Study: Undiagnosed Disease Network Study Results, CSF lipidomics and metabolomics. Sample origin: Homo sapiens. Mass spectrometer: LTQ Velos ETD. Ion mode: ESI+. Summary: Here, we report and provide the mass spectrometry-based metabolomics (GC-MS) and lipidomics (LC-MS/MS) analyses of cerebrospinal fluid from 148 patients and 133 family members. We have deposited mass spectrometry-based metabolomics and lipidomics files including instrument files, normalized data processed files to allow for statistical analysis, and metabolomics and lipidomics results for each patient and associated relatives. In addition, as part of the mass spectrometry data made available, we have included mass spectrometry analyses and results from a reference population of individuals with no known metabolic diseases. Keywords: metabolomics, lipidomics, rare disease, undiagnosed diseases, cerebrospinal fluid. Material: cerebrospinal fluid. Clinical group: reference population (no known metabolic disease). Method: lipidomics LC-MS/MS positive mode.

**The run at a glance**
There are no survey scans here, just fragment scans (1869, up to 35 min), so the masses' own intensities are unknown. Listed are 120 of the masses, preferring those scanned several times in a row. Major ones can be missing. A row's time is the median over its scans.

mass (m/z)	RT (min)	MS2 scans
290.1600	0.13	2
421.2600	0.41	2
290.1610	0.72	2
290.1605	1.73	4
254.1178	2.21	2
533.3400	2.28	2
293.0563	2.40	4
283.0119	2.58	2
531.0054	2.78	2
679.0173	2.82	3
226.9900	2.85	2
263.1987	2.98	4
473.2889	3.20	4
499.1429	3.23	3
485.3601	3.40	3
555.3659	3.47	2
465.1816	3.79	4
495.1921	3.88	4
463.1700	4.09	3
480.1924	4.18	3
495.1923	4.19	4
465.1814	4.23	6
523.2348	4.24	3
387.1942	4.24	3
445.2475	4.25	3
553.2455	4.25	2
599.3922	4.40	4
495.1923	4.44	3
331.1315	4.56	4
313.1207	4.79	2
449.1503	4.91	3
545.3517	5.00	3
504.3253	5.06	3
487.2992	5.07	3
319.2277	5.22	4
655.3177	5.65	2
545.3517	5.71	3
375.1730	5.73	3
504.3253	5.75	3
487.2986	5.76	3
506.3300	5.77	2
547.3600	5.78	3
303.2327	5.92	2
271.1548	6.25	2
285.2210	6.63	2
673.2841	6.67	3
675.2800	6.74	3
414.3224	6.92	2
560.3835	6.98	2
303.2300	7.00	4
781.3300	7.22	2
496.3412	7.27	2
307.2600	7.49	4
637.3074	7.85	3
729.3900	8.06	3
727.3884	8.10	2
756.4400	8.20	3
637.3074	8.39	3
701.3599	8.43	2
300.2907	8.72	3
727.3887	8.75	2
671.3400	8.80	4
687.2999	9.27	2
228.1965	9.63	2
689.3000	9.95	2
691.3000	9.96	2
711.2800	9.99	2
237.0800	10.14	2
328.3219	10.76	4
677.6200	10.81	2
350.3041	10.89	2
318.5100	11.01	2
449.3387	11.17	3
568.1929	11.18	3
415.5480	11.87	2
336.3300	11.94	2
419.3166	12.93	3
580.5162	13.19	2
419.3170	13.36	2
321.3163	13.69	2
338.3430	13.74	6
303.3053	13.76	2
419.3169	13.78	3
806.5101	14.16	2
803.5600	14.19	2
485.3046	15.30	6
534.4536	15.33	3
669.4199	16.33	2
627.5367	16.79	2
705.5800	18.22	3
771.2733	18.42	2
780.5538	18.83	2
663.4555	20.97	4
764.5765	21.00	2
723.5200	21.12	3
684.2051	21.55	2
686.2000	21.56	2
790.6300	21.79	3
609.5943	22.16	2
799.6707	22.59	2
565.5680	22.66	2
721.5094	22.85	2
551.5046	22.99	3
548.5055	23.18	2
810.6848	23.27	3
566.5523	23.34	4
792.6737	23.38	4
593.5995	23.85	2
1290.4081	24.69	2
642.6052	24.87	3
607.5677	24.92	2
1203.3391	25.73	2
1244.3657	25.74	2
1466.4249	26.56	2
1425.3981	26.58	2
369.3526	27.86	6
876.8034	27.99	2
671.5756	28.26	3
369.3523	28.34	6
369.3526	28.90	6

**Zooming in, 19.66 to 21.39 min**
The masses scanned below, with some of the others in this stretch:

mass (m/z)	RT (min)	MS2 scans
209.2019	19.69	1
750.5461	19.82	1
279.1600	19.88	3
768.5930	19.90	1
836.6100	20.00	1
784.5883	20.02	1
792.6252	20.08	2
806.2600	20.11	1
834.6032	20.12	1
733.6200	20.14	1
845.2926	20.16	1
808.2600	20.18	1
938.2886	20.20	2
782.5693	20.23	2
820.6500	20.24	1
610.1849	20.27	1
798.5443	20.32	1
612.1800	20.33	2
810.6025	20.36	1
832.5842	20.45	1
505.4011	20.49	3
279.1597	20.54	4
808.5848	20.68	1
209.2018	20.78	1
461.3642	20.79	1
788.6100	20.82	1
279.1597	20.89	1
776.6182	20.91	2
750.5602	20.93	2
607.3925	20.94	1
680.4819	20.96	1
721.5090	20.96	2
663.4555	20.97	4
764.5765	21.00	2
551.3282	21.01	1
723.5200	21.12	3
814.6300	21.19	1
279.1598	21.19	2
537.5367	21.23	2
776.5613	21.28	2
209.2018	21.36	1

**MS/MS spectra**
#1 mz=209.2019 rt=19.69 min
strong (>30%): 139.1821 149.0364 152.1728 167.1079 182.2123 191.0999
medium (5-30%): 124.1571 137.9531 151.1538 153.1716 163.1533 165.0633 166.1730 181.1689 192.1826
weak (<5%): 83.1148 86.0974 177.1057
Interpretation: The ion is C13H25N2+. This scan alone may not settle the call.

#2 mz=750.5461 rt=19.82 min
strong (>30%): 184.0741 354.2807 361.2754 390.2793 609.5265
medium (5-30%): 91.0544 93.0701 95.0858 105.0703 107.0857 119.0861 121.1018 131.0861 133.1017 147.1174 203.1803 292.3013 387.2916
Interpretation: The ion is C43H77NO7P+. Confidence 0.99.
Peak formulas, by exact mass: 91.0544 C7H7+; 93.0701 C7H9+; 95.0858 C7H11+; 105.0703 C8H9+; 107.0857 C8H11+; 119.0861 C9H11+; 121.1018 C9H13+; 131.0861 C10H11+; 133.1017 C10H13+; 147.1174 C11H15+; 184.0741 C5H15NO4P+; 203.1803 C15H23+; 292.3013 C20H38N+; 354.2807 C24H36NO+; 361.2754 C23H37O3+; 387.2916 C25H39O3+; 609.5265 C41H69O3+

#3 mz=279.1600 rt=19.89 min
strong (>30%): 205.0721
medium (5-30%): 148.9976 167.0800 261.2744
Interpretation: The ion is C16H23O4+. This scan alone may not settle the call. Much of the strong signal is not assigned to this ion.

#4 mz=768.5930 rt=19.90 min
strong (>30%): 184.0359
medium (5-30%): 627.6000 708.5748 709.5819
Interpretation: Best ion formula, uncertain: C44H83NO7P+. This scan alone may not settle the call.

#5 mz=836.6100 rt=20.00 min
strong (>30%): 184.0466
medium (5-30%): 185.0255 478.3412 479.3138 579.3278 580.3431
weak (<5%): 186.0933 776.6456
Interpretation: Best ion formula, uncertain: C44H86NO13+. This scan alone may not settle the call. Confidence 0.63.
Peak formulas, by exact mass: 184.0466 C4H10NO7+; 478.3412 C24H48NO8+

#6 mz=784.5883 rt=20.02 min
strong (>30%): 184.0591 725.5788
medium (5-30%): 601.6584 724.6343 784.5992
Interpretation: Best ion formula, uncertain: C44H83NO8P+.

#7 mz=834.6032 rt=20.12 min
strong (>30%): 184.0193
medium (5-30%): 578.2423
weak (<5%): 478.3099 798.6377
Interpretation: Best ion formula, uncertain: C48H85NO8P+. Much of the strong signal is not assigned to this ion.

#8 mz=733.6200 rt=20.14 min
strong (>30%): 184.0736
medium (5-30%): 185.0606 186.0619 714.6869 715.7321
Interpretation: [M+H]+ of SM 36:0;O2, C41H85N2O6P (rule-based lipid annotation). Sum composition; the individual chains are not resolved.
Peak formulas, by exact mass: 184.0736 C5H15NO4P+; 185.0606 C12H9O2+

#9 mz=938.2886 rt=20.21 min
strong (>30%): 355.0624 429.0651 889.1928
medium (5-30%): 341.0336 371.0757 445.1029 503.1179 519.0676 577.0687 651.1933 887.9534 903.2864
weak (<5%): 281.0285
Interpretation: Reads as siloxane background ion. This scan alone may not settle the call. Confidence 0.93.

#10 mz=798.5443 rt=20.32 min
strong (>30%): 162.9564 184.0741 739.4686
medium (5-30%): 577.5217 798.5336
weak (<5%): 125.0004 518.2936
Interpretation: C42H82KNO8P+; most likely C42H82NO8P as [M+K]+. No structure assigned. Confidence 0.88.
Peak formulas, by exact mass: 162.9564 C2H5KO4P+; 577.5217 C37H69O4+; 739.4686 C39H73KO8P+ (loss of C3H9N)

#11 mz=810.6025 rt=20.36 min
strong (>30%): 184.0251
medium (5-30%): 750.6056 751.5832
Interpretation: Likely the lipid PC 38:4 (C46H84NO8P, [M+H]+). This scan alone may not settle the call. Confidence 0.78.
Peak formulas, by exact mass: 184.0251 C7H6NO5+

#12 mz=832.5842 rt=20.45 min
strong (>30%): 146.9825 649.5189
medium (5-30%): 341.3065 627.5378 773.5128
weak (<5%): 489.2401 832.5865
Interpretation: Tentatively the lipid PC 38:4 (C46H84NO8P, [M+Na]+). Confidence 0.50.
Peak formulas, by exact mass: 146.9825 C2H5NaO4P+; 341.3065 C21H41O3+; 489.2401 C25H39NaO6P+; 627.5378 C41H71O4+; 773.5128 C43H75NaO8P+ (loss of C3H9N); 832.5865 C46H84NNaO8P+ precursor

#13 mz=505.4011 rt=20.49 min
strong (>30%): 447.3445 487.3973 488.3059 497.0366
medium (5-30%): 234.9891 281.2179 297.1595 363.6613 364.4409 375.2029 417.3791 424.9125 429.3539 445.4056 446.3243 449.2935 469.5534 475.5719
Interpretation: Best ion formula, uncertain: C30H53N2O4+. This scan alone may not settle the call.

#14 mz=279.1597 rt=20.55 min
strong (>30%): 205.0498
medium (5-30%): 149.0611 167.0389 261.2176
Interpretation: Best ion formula, uncertain: C16H23O4+. Much of the strong signal is not assigned to this ion.

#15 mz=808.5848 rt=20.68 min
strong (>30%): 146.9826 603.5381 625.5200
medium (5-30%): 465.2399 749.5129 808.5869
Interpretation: Best ion formula, uncertain: C44H84NNaO8P+. Confidence 0.64.
Peak formulas, by exact mass: 146.9826 C2H5NaO4P+; 465.2399 C23H39NaO6P+; 603.5381 C39H71O4+; 749.5129 C41H75NaO8P+ (loss of C3H9N); 808.5869 C44H84NNaO8P+ precursor

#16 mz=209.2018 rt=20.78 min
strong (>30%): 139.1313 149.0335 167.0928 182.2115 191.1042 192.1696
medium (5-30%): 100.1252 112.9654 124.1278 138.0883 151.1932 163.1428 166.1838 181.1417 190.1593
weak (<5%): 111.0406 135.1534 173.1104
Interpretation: The ion is C13H25N2+. This scan alone may not settle the call.

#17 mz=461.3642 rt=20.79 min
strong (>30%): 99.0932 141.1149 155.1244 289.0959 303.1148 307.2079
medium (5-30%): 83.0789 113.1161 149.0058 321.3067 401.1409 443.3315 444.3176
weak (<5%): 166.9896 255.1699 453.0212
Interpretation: The ion is C29H49O4+. This scan alone may not settle the call. Much of the strong signal is not assigned to this ion.

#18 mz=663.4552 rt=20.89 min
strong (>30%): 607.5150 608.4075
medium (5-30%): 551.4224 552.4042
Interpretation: Best ion formula, uncertain: C42H64O4P+. This scan alone may not settle the call. Much of the strong signal is not assigned to this ion.

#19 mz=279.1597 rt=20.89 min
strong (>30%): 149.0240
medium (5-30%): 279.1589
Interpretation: C16H23O4+; most likely C16H22O4 as [M+H]+. No structure assigned. Confidence 0.89.
Peak formulas, by exact mass: 149.0240 C8H5O3+; 279.1589 C16H23O4+ precursor

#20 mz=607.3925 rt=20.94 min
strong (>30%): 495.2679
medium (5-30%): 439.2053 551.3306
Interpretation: C38H56O4P+; most likely C38H55O4P as [M+H]+. No structure assigned. Confidence 0.88.
Ranked candidates for C38H55O4P [M+H]+: 0.16 CC(C)(C)c1ccc(OP(=O)(Oc2ccc(C(C)(C)C)cc2C(C)(C)C)Oc2ccc(C(C)(C)C)cc2C(C)(C)C)cc1 (in silico); 0.04 (2-tert-butylphenyl) bis(2,4-ditert-butylphenyl) phosphate, CC(C)(C)c1ccc(OP(=O)(Oc2ccccc2C(C)(C)C)Oc2ccc(C(C)(C)C)cc2C(C)(C)C)c(C(C)(C)C)c1; 0.80 other
Peak formulas, by exact mass: 439.2053 C26H32O4P+; 495.2679 C30H40O4P+; 551.3306 C34H48O4P+ (loss of C4H8)

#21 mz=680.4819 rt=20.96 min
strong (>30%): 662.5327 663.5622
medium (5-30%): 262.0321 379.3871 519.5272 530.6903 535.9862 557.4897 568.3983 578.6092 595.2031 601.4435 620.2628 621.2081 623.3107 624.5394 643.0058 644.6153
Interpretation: Best ion formula, uncertain: C42H67NO4P+. Another ion of the same compound would help confirm this.

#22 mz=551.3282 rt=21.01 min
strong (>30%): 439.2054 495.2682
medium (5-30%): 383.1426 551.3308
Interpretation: C34H48O4P+; most likely C34H47O4P as [M+H]+. No structure assigned. Confidence 0.75.
Ranked candidates for C34H47O4P [M+H]+: 0.28 bis(2,4-ditert-butylphenyl) phenyl phosphate, CC(C)(C)c1ccc(OP(=O)(Oc2ccccc2)Oc2ccc(C(C)(C)C)cc2C(C)(C)C)c(C(C)(C)C)c1; 0.03 CC(C)(C)c1ccc(OP(=O)(Oc2ccc(C(C)(C)C)cc2)Oc2ccc(C(C)(C)C)cc2C(C)(C)C)cc1 (in silico); 0.69 other
Peak formulas, by exact mass: 383.1426 C22H24O4P+; 439.2054 C26H32O4P+; 495.2682 C30H40O4P+ (loss of C4H8); 551.3308 C34H48O4P+ precursor

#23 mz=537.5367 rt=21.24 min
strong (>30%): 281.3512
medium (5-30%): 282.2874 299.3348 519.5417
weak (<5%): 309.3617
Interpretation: The ion is C34H69N2O2+. This scan alone may not settle the call. Much of the strong signal is not assigned to this ion.

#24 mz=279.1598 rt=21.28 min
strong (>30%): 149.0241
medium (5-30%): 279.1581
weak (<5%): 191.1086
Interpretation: C16H23O4+; most likely C16H22O4 as [M+H]+. No structure assigned. Confidence 0.84.
Ranked candidates for C16H22O4 [M+H]+: 0.34 Dibutyl phthalate, CCCCOC(=O)c1ccccc1C(=O)OCCCC; 0.07 Octyl hydrogen phthalate, CCCCCCCCOC(=O)c1ccccc1C(=O)O; 0.06 Diisobutyl phthalate, CC(C)COC(=O)c1ccccc1C(=O)OCC(C)C; 0.53 other
Peak formulas, by exact mass: 149.0241 C8H5O3+; 279.1581 C16H23O4+ precursor

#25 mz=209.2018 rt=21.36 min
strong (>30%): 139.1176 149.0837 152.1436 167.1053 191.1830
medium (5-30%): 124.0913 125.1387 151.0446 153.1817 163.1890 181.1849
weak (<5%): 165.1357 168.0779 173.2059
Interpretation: The ion is C13H25N2+. This scan alone may not settle the call.

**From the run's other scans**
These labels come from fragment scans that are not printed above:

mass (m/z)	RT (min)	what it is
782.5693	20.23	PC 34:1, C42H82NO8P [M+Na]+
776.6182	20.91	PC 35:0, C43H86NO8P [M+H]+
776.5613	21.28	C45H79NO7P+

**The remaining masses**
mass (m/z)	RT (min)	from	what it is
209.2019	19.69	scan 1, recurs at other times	probably C13H25N2+ (perhaps background, or a peak's tail)
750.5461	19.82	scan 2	C43H77NO7P+
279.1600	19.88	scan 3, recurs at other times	probably C16H23O4+ (the spectrum may be mixed) (perhaps background, or a peak's tail)
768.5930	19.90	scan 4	tentatively C44H83NO7P+
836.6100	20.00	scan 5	tentatively C44H86NO13+
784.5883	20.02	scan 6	tentatively C44H83NO8P+
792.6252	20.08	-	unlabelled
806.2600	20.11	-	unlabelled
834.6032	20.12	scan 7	tentatively C48H85NO8P+ (the spectrum may be mixed)
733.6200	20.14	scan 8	SM 36:0;O2, C41H85N2O6P [M+H]+
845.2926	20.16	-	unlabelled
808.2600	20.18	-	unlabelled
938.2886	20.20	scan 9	probably a siloxane background ion
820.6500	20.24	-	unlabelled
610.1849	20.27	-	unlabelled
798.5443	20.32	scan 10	probably C42H82NO8P [M+K]+
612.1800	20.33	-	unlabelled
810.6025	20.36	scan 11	likely PC 38:4, C46H84NO8P [M+H]+
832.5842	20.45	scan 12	tentatively PC 38:4, C46H84NO8P [M+Na]+
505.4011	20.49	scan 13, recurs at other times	tentatively C30H53N2O4+ (perhaps background, or a peak's tail)
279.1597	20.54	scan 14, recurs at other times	tentatively C16H23O4+ (the spectrum may be mixed) (perhaps background, or a peak's tail)
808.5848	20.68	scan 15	tentatively C44H84NNaO8P+
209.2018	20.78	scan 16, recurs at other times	probably C13H25N2+ (perhaps background, or a peak's tail)
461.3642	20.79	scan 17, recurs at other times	probably C29H49O4+ (the spectrum may be mixed) (perhaps background, or a peak's tail)
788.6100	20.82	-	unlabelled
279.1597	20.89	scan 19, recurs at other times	probably C16H22O4 [M+H]+ (perhaps background, or a peak's tail)
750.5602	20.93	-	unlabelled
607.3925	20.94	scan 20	probably C38H55O4P [M+H]+
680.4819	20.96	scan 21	tentatively C42H67NO4P+
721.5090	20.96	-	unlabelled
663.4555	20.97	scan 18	tentatively C42H64O4P+ (the spectrum may be mixed)
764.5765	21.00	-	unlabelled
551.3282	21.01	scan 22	probably C34H47O4P [M+H]+
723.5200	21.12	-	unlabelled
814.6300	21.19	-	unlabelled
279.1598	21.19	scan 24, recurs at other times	probably C16H22O4 [M+H]+ (perhaps background, or a peak's tail)
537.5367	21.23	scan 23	probably C34H69N2O2+ (the spectrum may be mixed)
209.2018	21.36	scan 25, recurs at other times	probably C13H25N2+ (perhaps background, or a peak's tail)